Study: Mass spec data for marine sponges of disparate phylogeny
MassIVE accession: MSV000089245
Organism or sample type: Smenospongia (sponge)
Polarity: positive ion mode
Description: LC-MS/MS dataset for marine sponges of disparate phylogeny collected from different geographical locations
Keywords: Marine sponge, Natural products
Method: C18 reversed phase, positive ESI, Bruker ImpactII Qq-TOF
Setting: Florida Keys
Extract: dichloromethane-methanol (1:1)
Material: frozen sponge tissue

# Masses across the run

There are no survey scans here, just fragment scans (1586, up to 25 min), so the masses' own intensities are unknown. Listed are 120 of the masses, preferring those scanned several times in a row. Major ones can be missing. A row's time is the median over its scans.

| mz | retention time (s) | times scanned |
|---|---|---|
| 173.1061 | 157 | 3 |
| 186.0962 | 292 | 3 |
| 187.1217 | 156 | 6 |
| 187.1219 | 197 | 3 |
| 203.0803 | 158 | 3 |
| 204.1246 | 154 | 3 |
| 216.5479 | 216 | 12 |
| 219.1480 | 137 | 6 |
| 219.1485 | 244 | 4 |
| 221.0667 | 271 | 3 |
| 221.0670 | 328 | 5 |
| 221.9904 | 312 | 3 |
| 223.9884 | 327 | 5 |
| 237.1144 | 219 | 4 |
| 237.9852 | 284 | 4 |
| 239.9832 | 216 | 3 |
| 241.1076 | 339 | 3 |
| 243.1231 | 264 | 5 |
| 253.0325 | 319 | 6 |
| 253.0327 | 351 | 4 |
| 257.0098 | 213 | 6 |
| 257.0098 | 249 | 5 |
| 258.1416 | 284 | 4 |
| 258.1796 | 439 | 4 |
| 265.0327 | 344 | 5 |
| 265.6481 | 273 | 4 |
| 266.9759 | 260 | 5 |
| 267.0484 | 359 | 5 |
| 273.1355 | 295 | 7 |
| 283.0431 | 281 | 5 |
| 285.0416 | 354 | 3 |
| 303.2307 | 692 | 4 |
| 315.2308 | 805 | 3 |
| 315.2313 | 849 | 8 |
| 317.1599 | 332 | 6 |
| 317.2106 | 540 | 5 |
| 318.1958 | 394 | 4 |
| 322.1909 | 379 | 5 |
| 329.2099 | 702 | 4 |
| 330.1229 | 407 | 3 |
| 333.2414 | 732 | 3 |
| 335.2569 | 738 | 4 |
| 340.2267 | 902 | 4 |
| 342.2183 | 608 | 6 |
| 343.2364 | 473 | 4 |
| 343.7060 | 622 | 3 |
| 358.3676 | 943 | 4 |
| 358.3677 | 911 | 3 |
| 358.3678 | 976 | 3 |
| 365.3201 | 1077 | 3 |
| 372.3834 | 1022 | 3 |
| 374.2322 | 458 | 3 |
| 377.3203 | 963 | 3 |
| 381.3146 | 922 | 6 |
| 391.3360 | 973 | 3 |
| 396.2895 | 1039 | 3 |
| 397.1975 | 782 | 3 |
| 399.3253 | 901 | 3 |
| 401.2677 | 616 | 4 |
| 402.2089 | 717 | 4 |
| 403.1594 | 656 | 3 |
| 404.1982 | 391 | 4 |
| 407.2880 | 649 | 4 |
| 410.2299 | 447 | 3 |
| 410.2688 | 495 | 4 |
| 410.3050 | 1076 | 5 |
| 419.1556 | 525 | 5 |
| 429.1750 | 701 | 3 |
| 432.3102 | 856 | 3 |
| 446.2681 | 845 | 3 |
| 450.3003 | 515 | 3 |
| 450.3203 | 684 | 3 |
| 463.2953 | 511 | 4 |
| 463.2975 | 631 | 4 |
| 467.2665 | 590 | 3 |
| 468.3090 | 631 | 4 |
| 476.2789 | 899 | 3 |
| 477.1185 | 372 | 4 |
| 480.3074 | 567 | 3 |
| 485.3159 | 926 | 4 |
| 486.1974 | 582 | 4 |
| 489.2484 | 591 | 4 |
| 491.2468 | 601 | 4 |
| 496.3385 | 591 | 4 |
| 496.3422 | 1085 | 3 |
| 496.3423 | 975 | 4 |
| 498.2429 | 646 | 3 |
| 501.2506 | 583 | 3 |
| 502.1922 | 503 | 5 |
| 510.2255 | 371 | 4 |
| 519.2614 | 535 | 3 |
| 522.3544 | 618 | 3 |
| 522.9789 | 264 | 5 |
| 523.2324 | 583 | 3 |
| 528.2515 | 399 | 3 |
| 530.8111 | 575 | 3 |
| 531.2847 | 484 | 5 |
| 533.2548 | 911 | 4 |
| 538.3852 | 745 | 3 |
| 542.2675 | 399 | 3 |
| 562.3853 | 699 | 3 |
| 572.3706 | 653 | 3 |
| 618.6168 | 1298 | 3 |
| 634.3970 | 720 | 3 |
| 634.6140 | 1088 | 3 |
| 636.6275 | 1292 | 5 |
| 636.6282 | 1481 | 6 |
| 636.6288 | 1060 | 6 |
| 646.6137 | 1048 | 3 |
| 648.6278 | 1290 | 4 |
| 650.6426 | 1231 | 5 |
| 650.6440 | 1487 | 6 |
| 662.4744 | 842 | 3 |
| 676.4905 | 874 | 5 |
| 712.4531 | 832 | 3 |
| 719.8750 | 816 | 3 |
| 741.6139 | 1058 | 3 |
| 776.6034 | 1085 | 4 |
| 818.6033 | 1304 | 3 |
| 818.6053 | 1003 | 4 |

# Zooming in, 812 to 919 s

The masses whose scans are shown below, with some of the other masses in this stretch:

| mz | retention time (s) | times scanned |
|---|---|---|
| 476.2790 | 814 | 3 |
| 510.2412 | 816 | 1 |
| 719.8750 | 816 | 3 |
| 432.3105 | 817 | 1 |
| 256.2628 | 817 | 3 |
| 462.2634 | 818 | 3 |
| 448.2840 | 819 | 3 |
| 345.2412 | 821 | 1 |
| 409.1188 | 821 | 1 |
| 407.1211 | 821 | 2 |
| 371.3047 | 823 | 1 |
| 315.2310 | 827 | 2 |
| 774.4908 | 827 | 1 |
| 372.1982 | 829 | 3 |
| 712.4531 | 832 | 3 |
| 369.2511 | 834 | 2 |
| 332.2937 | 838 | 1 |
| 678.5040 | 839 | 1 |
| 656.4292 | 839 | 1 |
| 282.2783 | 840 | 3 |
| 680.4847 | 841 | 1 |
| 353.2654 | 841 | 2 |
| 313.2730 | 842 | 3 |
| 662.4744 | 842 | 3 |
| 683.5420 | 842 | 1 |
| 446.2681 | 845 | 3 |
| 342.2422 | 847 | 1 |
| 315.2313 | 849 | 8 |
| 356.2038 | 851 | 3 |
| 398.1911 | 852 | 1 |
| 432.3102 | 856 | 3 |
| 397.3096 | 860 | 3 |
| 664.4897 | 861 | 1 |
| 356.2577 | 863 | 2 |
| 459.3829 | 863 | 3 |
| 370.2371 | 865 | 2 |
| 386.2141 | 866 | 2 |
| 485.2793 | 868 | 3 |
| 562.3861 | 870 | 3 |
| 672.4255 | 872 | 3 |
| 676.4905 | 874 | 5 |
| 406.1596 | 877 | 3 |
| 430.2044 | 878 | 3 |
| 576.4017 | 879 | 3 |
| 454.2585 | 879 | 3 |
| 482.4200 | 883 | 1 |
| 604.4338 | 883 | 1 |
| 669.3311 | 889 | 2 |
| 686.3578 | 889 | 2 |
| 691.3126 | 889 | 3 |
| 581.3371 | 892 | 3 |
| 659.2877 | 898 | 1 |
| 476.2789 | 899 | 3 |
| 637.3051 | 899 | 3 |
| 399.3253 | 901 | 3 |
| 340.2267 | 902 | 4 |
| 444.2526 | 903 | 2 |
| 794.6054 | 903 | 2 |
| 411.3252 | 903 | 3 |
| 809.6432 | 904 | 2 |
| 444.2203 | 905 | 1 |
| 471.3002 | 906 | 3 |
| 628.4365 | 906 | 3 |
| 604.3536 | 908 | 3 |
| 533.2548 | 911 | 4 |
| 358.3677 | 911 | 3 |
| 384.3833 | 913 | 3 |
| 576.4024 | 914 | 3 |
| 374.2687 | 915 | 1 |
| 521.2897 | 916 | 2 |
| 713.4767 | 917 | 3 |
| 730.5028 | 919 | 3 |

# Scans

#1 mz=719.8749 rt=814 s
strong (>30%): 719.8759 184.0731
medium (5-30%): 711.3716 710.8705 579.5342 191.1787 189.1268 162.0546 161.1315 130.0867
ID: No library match. Formula: undetermined. By mass alone: 161.1315 C12H17+, 130.0867 C6H12NO2+.

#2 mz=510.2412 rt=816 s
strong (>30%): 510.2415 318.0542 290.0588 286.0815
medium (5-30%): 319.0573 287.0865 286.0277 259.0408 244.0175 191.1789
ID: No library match. Formula candidates: C28H36N3O4S+, score 0.28.

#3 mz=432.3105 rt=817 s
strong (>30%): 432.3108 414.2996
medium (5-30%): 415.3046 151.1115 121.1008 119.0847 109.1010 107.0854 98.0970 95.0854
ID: Composition C26H42NO4+; not identified further.
Annotated peaks: 432.3108 C26H42NO4+ (precursor); 414.2996 C26H40NO3+ (H2O lost); 151.1115 C10H15O+; 121.1008 C9H13+; 119.0847 C9H11+; 109.1010 C8H13+; 107.0854 C8H11+; 98.0970 C6H12N+; 95.0854 C7H11+

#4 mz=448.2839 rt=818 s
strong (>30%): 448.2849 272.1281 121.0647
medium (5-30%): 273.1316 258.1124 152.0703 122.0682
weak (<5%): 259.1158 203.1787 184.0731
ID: C29H38NO3+; most likely C29H37NO3 as [M+H]+. No structure assigned.
Annotated peaks: 448.2849 C29H38NO3+ (precursor); 272.1281 C16H18NO3+; 258.1124 C15H16NO3+; 152.0703 C8H10NO2+; 121.0647 C8H9O+

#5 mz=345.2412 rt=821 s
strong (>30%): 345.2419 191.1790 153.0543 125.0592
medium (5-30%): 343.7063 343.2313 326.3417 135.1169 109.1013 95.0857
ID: C22H33O3+; most likely C22H32O3 as [M+H]+. No structure assigned.
Annotated peaks: 345.2419 C22H33O3+ (precursor); 153.0543 C8H9O3+; 135.1169 C10H15+; 125.0592 C7H9O2+; 109.1013 C8H13+; 95.0857 C7H11+
Ranked candidates for C22H32O3 [M+H]+: COc1ccc(O)c(O)c1CC1(C)C2=C(CCC1C)C(C)(C)CCC2 (8%); COc1ccc(O)c(O)c1CC1C(C)=CCC2C(C)(C)CCCC12C (7%); Strongylin A, COc1ccc(O)c2c1CC1(C)C(C)CCC3C(C)(C)CCCC31O2 (7%); not listed (78%)

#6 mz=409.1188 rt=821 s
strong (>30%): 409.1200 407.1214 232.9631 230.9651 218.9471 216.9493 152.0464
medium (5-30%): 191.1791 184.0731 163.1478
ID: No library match. Formula: undetermined. By mass alone: 163.1478 C12H19+.

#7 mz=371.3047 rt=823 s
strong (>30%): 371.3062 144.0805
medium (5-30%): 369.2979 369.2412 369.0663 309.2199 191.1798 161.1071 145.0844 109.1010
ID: [M+H]+ of C24H38N2O; probably tryptamine-C14:0, CCCCCCCCCCCCCC(=O)NCCc1c[nH]c2ccccc12 or a near isomer. Class: Indoles and derivatives.
Annotated peaks: 371.3062 C24H39N2O+ (precursor); 161.1071 C10H13N2+; 144.0805 C10H10N+; 109.1010 C8H13+
Ranked candidates for C24H38N2O [M+H]+: tryptamine-C14:0, CCCCCCCCCCCCCC(=O)NCCc1c[nH]c2ccccc12 (23%); not listed (77%)

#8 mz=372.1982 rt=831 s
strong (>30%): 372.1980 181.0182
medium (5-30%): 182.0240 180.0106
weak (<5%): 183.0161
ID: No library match. Formula candidates: C22H30NO2S+, score 0.36.

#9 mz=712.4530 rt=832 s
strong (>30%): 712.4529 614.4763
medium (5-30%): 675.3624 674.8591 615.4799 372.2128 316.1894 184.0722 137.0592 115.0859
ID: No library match. Formula: undetermined. Mass differences fit H3PO4 to 614.4763. By mass alone: 115.0859 C5H11N2O+.

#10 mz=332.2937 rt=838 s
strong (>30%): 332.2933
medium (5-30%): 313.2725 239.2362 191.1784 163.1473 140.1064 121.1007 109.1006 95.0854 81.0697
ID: Composition C22H38NO+; not identified further.
Annotated peaks: 332.2933 C22H38NO+ (precursor); 239.2362 C16H31O+ (C6H7N lost); 163.1473 C12H19+; 140.1064 C8H14NO+; 121.1007 C9H13+; 109.1006 C8H13+; 95.0854 C7H11+; 81.0697 C6H9+

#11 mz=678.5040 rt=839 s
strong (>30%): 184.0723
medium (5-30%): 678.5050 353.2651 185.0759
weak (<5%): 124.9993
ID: Level 3: PC 28:0 | C36H72NO8P | [M+H]+. Only the total of carbons and double bonds is known.
Annotated peaks: 678.5050 C36H73NO8P+ (precursor); 184.0723 C5H15NO4P+

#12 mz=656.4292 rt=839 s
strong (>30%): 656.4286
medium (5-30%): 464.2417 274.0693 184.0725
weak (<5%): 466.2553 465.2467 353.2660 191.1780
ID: Formula only (level 4): ion C35H63NO8P+; adduct uncertain.
Annotated peaks: 656.4286 C35H63NO8P+ (precursor); 466.2553 C21H41NO8P+; 464.2417 C21H39NO8P+; 353.2660 C21H37O4+; 184.0725 C5H15NO4P+

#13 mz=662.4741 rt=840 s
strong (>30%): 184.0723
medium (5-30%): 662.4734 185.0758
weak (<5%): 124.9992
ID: Fragments are those of a phosphatidylcholine. Mass fits PC 27:1, C35H68NO8P, as [M+H]+. Only the total of carbons and double bonds is known.
Annotated peaks: 662.4734 C35H69NO8P+ (precursor); 184.0723 C5H15NO4P+

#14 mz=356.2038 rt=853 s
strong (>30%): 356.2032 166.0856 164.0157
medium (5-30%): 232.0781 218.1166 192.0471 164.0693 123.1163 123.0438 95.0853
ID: C22H30NOS+; most likely C22H29NOS as [M+H]+. No structure assigned. Class: Benzothiazoles.
Annotated peaks: 356.2032 C22H30NOS+ (precursor); 232.0781 C13H14NOS+; 192.0471 C10H10NOS+; 164.0157 C8H6NOS+; 123.1163 C9H15+; 95.0853 C7H11+

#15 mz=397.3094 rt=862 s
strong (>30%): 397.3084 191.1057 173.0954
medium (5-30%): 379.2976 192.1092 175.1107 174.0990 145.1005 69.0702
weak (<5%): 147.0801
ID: Level 3: related to the [M+H-H2O]+ ion of Ergosterol peroxide, CC(C)C(C)C=CC(C)C1CCC2C1(C)CCC1C23C=CC2(CC(O)CCC12C)OO3, with -CH2 (-14.0157 Da). 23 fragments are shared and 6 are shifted. That gives C27H41O2+. The link is tentative.
Annotated peaks: 397.3084 C27H41O2+ (precursor); 379.2976 C27H39O+ (H2O lost); 191.1057 C12H15O2+; 175.1107 C12H15O+; 173.0954 C12H13O+; 147.0801 C10H11O+; 145.1005 C11H13+

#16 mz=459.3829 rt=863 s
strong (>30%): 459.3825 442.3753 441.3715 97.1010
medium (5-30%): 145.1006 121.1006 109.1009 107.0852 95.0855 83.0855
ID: C30H51O3+; most likely C30H50O3 as [M+H]+. No structure assigned.
Annotated peaks: 459.3825 C30H51O3+ (precursor); 441.3715 C30H49O2+ (H2O lost); 145.1006 C11H13+; 121.1006 C9H13+; 109.1009 C8H13+; 107.0852 C8H11+; 97.1010 C7H13+; 95.0855 C7H11+; 83.0855 C6H11+
Ranked candidates for C30H50O3 [M+H]+: Secogorgosterol, CC(C)C(C)C1(C)CC1C(C)C1CCC(C2CC=C3CC(O)CCC3(C)C2=O)C1(C)CCO (33%); not listed (67%)

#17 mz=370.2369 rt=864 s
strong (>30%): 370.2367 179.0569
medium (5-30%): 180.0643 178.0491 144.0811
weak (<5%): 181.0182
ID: C23H32NO3+; most likely C23H31NO3 as [M+H]+. No structure assigned. Class: Benzoxazoles.
Annotated peaks: 370.2367 C23H32NO3+ (precursor); 180.0643 C9H10NO3+; 179.0569 C9H9NO3+•; 178.0491 C9H8NO3+; 144.0811 C10H10N+

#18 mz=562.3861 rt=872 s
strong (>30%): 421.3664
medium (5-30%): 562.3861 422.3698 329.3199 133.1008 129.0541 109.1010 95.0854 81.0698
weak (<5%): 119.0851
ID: LPE 24:2, C29H56NO7P, [M+H]+; lysophosphatidylethanolamine by its class-specific fragments.
Annotated peaks: 562.3861 C29H57NO7P+ (precursor); 421.3664 C27H49O3+; 329.3199 C24H41+; 133.1008 C10H13+; 129.0541 C6H9O3+; 119.0851 C9H11+; 109.1010 C8H13+; 95.0854 C7H11+; 81.0698 C6H9+

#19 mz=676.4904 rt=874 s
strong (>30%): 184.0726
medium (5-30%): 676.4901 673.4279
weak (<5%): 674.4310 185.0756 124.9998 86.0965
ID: PC 28:1, C36H70NO8P, [M+H]+; phosphatidylcholine by its class-specific fragments. Only the total of carbons and double bonds is known.
Annotated peaks: 676.4901 C36H71NO8P+ (precursor); 184.0726 C5H15NO4P+

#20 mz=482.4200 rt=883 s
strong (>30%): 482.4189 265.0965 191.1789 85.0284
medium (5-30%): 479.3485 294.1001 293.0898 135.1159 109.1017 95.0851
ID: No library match. Formula: undetermined. By mass alone: 135.1159 C10H15+, 109.1017 C8H13+, 95.0851 C7H11+, 85.0284 C4H5O2+.

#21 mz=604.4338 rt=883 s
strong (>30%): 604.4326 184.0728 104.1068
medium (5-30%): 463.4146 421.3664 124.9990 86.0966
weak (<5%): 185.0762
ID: Composition C32H63NO7P+; not identified further. Class: Glycerophospholipids.
Annotated peaks: 604.4326 C32H63NO7P+ (precursor); 463.4146 C30H55O3+; 421.3664 C27H49O3+; 184.0728 C5H15NO4P+; 124.9990 C2H6O4P+; 104.1068 C5H14NO+; 86.0966 C5H12N+

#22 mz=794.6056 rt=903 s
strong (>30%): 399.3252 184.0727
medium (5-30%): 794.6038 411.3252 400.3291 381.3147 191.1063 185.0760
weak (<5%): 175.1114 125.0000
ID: Lipid: PC O-38:5 (C46H84NO7P, [M+H]+).
Annotated peaks: 794.6038 C46H85NO7P+ (precursor); 411.3252 C28H43O2+; 399.3252 C27H43O2+; 381.3147 C27H41O+; 191.1063 C12H15O2+; 184.0727 C5H15NO4P+

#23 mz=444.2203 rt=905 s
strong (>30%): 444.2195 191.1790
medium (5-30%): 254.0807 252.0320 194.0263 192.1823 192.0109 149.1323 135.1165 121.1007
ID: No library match. Formula candidates: C25H34NO4S+, score 0.22. By mass alone: 149.1323 C11H17+, 135.1165 C10H15+, 121.1007 C9H13+.

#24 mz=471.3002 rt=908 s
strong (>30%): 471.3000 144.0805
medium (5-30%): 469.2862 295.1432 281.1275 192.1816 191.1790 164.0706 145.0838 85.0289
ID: [M+H]+ of C31H38N2O2; a weak lead is CC1=CCCC2C1(C)CCC(C)C2(C)CC1=CC(=O)C(NCCc2c[nH]c3ccccc23)=CC1=O or something close to it.
Annotated peaks: 471.3000 C31H39N2O2+ (precursor); 295.1432 C18H19N2O2+; 281.1275 C17H17N2O2+; 164.0706 C9H10NO2+; 144.0805 C10H10N+; 85.0289 C4H5O2+
Ranked candidates for C31H38N2O2 [M+H]+: CC1=CCCC2C1(C)CCC(C)C2(C)CC1=CC(=O)C(NCCc2c[nH]c3ccccc23)=CC1=O (20%); CC1=CCCC2C1(C)CCC(C)C2(C)CC1=CC(=O)C=C(NCCc2c[nH]c3ccccc23)C1=O (17%); not listed (63%)

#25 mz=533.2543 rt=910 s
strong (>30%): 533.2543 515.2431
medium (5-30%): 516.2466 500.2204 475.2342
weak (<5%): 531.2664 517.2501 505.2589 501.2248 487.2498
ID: C33H33N4O3+; most likely C33H32N4O3 as [M+H]+. No structure assigned. This scan alone may not settle the call.
Annotated peaks: 533.2543 C33H33N4O3+ (precursor); 515.2431 C33H31N4O2+ (H2O lost); 505.2589 C32H33N4O2+ (CO lost); 501.2248 C32H29N4O2+ (CH4O lost); 500.2204 C32H28N4O2+•; 487.2498 C32H31N4O+ (CH2O2 lost); 475.2342 C32H31N2O2+ (CH2N2O lost)

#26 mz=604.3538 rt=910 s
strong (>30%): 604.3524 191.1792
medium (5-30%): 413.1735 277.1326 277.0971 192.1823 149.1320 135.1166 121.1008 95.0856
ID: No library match. Formula: undetermined. By mass alone: 149.1320 C11H17+, 135.1166 C10H15+, 121.1008 C9H13+, 95.0856 C7H11+.

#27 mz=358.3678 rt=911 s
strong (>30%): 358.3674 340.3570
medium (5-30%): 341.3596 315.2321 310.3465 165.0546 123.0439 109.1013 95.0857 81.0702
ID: C22H48NO2+; most likely C22H47NO2 as [M+H]+. No structure assigned.
Annotated peaks: 358.3674 C22H48NO2+ (precursor); 340.3570 C22H46NO+ (H2O lost); 310.3465 C21H44N+ (CH4O2 lost); 109.1013 C8H13+; 95.0857 C7H11+; 81.0702 C6H9+

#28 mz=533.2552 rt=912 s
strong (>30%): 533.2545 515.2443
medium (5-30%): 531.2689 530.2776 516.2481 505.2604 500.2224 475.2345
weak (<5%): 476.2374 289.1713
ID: C33H33N4O3+; most likely C33H32N4O3 as [M+H]+. No structure assigned. Class: Tetrapyrroles and derivatives. This scan alone may not settle the call.
Annotated peaks: 533.2545 C33H33N4O3+ (precursor); 515.2443 C33H31N4O2+ (H2O lost); 505.2604 C32H33N4O2+ (CO lost); 475.2345 C32H31N2O2+ (CH2N2O lost)

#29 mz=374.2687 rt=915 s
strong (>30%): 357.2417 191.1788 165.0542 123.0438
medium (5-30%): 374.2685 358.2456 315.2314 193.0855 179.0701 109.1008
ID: Composition C23H36NO3+; not identified further.
Annotated peaks: 374.2685 C23H36NO3+ (precursor); 357.2417 C23H33O3+ (NH3 lost); 315.2314 C21H31O2+ (C2H5NO lost); 193.0855 C11H13O3+; 179.0701 C10H11O3+; 165.0542 C9H9O3+; 123.0438 C7H7O2+; 109.1008 C8H13+

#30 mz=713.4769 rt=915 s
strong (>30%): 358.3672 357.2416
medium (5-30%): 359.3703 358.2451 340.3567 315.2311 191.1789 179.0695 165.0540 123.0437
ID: The ion at 357.2416 would be the monomer if this is a proton-bound dimer. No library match. Formula candidates: C34H69N2O13+, score 0.09.

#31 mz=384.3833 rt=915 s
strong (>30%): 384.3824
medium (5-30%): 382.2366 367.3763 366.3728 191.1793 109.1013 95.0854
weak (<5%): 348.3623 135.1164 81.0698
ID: C24H50NO2+; most likely C24H49NO2 as [M+H]+. No structure assigned.
Annotated peaks: 384.3824 C24H50NO2+ (precursor); 366.3728 C24H48NO+ (H2O lost); 348.3623 C24H46N+ (2 H2O lost); 135.1164 C10H15+; 109.1013 C8H13+; 95.0854 C7H11+; 81.0698 C6H9+

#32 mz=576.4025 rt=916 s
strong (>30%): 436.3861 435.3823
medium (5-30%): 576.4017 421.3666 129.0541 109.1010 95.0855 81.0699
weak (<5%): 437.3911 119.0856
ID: Composition C30H59NO7P+; not identified further.
Annotated peaks: 576.4017 C30H59NO7P+ (precursor); 435.3823 C28H51O3+; 421.3666 C27H49O3+; 129.0541 C6H9O3+; 119.0856 C9H11+; 109.1010 C8H13+; 95.0855 C7H11+; 81.0699 C6H9+

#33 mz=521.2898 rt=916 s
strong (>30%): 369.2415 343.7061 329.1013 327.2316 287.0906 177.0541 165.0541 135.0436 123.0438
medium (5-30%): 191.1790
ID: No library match. Formula: undetermined. By mass alone: 123.0438 C7H7O2+.

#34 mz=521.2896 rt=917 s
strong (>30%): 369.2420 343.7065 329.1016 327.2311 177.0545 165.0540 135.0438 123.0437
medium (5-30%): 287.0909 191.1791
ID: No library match. Formula candidates: C32H41O6+, score 0.51. If C32H41O6+: peaks explained: 369.2420 C24H33O3+, 329.1016 C18H17O6+, 327.2311 C22H31O2+, 287.0909 C16H15O5+, 177.0545 C10H9O3+, 165.0540 C9H9O3+, 135.0438 C8H7O2+, 123.0437 C7H7O2+.

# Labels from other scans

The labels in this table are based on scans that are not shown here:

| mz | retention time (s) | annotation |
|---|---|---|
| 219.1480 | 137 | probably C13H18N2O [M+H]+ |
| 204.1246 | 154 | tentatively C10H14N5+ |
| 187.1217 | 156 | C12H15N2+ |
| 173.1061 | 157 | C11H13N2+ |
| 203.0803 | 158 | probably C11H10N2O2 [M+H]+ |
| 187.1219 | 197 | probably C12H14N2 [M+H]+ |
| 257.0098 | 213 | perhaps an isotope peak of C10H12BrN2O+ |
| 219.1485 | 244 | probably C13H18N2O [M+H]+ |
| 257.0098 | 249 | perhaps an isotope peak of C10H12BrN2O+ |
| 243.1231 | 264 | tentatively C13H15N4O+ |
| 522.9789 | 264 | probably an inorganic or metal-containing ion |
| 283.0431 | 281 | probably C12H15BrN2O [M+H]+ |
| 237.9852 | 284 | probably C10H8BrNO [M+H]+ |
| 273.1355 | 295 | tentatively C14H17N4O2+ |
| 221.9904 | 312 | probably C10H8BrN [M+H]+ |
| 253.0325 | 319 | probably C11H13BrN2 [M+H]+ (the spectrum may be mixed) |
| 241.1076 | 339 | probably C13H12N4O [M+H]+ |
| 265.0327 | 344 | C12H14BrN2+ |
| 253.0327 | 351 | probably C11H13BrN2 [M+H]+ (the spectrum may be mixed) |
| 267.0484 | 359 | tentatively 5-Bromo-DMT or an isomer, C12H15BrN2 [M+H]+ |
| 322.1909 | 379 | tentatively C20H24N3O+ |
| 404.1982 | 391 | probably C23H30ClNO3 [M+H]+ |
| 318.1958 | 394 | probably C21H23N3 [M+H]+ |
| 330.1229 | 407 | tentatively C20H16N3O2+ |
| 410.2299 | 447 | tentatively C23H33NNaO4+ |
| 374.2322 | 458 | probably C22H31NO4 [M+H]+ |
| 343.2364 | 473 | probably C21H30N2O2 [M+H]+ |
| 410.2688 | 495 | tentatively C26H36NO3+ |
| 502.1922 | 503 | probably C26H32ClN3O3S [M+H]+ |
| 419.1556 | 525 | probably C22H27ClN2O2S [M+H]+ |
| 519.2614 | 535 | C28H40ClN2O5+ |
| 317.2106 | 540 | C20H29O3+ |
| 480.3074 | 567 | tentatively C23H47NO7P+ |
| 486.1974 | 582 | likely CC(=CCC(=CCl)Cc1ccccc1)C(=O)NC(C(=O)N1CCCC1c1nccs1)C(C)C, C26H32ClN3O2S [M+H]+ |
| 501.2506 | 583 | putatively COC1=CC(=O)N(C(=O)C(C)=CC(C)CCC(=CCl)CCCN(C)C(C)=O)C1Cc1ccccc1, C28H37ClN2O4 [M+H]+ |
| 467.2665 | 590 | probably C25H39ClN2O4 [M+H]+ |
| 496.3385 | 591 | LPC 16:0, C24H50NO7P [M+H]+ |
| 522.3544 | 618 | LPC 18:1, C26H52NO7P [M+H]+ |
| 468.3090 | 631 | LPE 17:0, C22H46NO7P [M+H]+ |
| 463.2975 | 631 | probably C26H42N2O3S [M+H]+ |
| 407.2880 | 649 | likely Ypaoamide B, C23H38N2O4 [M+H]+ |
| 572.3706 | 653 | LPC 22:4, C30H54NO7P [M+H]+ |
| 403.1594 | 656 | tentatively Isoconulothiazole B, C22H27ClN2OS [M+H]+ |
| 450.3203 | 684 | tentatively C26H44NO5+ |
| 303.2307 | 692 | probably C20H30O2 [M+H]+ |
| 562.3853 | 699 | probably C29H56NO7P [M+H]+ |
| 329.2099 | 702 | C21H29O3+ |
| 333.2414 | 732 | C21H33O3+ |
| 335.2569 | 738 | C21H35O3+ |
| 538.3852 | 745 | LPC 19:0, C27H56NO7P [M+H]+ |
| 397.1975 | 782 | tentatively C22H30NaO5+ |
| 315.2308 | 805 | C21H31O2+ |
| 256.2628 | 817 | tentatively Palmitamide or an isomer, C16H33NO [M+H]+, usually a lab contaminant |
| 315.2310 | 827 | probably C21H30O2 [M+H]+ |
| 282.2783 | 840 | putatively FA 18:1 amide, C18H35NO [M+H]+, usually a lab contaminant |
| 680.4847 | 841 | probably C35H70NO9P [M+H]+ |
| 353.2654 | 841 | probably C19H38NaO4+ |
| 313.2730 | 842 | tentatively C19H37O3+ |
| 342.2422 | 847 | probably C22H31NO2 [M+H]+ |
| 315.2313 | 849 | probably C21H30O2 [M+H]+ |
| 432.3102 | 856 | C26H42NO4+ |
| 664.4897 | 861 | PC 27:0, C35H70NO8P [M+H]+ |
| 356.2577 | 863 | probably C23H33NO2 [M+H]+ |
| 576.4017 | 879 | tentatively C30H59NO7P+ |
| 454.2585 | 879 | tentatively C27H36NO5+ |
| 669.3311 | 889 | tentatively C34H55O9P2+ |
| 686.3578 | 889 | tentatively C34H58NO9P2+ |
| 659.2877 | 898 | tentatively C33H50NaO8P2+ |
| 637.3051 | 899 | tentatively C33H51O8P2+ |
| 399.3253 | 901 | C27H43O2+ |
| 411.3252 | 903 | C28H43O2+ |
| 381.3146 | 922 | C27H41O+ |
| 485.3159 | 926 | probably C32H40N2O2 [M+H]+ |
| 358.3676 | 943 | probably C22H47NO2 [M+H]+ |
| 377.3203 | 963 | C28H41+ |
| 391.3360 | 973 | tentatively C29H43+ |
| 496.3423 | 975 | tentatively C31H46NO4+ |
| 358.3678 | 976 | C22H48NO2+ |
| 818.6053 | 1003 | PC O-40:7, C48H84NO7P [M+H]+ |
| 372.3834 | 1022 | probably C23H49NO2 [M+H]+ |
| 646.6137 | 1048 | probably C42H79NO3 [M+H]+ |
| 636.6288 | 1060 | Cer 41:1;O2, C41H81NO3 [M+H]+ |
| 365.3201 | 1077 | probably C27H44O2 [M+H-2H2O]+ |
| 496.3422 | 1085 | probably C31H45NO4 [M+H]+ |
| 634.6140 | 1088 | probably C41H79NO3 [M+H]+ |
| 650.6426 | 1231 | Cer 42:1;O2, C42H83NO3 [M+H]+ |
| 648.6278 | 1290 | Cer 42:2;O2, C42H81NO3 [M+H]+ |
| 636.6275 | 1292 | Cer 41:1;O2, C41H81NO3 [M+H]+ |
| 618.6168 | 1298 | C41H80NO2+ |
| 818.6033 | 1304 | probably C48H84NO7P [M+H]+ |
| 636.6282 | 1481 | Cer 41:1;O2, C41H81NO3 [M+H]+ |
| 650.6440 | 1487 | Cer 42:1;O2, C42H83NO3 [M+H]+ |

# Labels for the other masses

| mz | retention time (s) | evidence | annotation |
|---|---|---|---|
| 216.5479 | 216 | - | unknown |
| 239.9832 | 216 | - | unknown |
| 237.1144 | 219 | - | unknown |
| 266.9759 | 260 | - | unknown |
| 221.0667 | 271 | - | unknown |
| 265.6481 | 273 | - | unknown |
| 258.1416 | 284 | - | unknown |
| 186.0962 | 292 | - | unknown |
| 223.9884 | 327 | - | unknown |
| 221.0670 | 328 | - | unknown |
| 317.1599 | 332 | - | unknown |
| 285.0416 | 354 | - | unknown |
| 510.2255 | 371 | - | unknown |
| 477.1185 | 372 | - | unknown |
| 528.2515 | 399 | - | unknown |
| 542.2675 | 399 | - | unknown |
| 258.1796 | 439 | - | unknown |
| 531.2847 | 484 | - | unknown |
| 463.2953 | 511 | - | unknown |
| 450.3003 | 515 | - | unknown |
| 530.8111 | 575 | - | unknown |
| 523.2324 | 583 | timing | probably [M+Na]+ of the molecule that gives 501.2506 (C28H37ClN2O4) |
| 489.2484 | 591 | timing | probably [M+Na]+ of the molecule that gives 467.2665 (C25H39ClN2O4) |
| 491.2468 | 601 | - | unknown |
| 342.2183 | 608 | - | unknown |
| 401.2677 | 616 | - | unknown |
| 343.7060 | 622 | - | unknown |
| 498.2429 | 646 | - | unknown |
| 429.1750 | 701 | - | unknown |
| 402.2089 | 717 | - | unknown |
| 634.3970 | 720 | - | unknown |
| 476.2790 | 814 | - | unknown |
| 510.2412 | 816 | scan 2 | unknown |
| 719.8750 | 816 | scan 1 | unknown |
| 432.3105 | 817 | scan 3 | C26H42NO4+ |
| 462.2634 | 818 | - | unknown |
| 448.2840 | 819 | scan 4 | probably C29H37NO3 [M+H]+ |
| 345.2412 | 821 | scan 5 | probably C22H32O3 [M+H]+ |
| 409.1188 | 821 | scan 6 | unknown |
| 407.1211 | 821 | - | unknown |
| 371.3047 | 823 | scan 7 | likely tryptamine-C14:0 or an isomer, C24H38N2O [M+H]+ |
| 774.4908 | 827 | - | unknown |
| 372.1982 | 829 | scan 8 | unknown |
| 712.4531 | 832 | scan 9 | unknown |
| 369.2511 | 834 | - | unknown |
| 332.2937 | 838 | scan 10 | C22H38NO+ |
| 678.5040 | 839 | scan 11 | PC 28:0, C36H72NO8P [M+H]+ |
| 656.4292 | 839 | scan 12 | C35H63NO8P+ |
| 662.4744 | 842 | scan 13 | PC 27:1, C35H68NO8P [M+H]+ |
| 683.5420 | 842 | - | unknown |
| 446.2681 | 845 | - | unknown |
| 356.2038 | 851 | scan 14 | probably C22H29NOS [M+H]+ |
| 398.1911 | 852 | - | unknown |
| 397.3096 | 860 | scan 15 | C27H41O2+ |
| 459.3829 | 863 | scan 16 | probably C30H50O3 [M+H]+ |
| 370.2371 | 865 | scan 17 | probably C23H31NO3 [M+H]+ |
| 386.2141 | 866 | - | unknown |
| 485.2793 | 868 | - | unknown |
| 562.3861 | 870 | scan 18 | LPE 24:2, C29H56NO7P [M+H]+ |
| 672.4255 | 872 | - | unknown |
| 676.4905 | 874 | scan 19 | PC 28:1, C36H70NO8P [M+H]+ |
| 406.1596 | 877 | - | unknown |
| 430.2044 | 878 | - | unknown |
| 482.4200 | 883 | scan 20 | unknown |
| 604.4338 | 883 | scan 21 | C32H63NO7P+ |
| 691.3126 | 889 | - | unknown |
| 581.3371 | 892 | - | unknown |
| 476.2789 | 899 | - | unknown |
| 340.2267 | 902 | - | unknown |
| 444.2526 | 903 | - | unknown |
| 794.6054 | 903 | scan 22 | PC O-38:5, C46H84NO7P [M+H]+ |
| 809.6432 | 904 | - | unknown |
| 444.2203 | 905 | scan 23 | unknown |
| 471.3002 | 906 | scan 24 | tentatively CC1=CCCC2C1(C)CCC(C)C2(C)CC1=CC(=O)C(NCCc2c[nH]c3ccccc23)=CC1=O or an isomer, C31H38N2O2 [M+H]+ |
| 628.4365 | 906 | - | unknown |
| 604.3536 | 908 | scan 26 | unknown |
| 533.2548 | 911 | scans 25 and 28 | probably C33H32N4O3 [M+H]+ |
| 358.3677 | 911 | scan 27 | probably C22H47NO2 [M+H]+ |
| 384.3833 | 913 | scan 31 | probably C24H49NO2 [M+H]+ |
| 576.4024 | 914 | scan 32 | C30H59NO7P+ |
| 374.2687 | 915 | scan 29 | C23H36NO3+ |
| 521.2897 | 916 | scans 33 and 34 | unknown |
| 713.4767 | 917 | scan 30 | unknown |
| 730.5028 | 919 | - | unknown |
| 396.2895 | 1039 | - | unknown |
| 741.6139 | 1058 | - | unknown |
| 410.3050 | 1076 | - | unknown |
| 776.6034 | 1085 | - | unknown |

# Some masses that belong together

- At 583 s, 2 masses probably come from one molecule, putatively COC1=CC(=O)N(C(=O)C(C)=CC(C)CCC(=CCl)CCCN(C)C(C)=O)C1Cc1ccccc1 (C28H37ClN2O4): 501.2506 [M+H]+ and 523.2324 [M+Na]+.
- At 590 s, 2 masses probably come from one molecule, C25H39ClN2O4: 467.2665 [M+H]+ and 489.2484 [M+Na]+.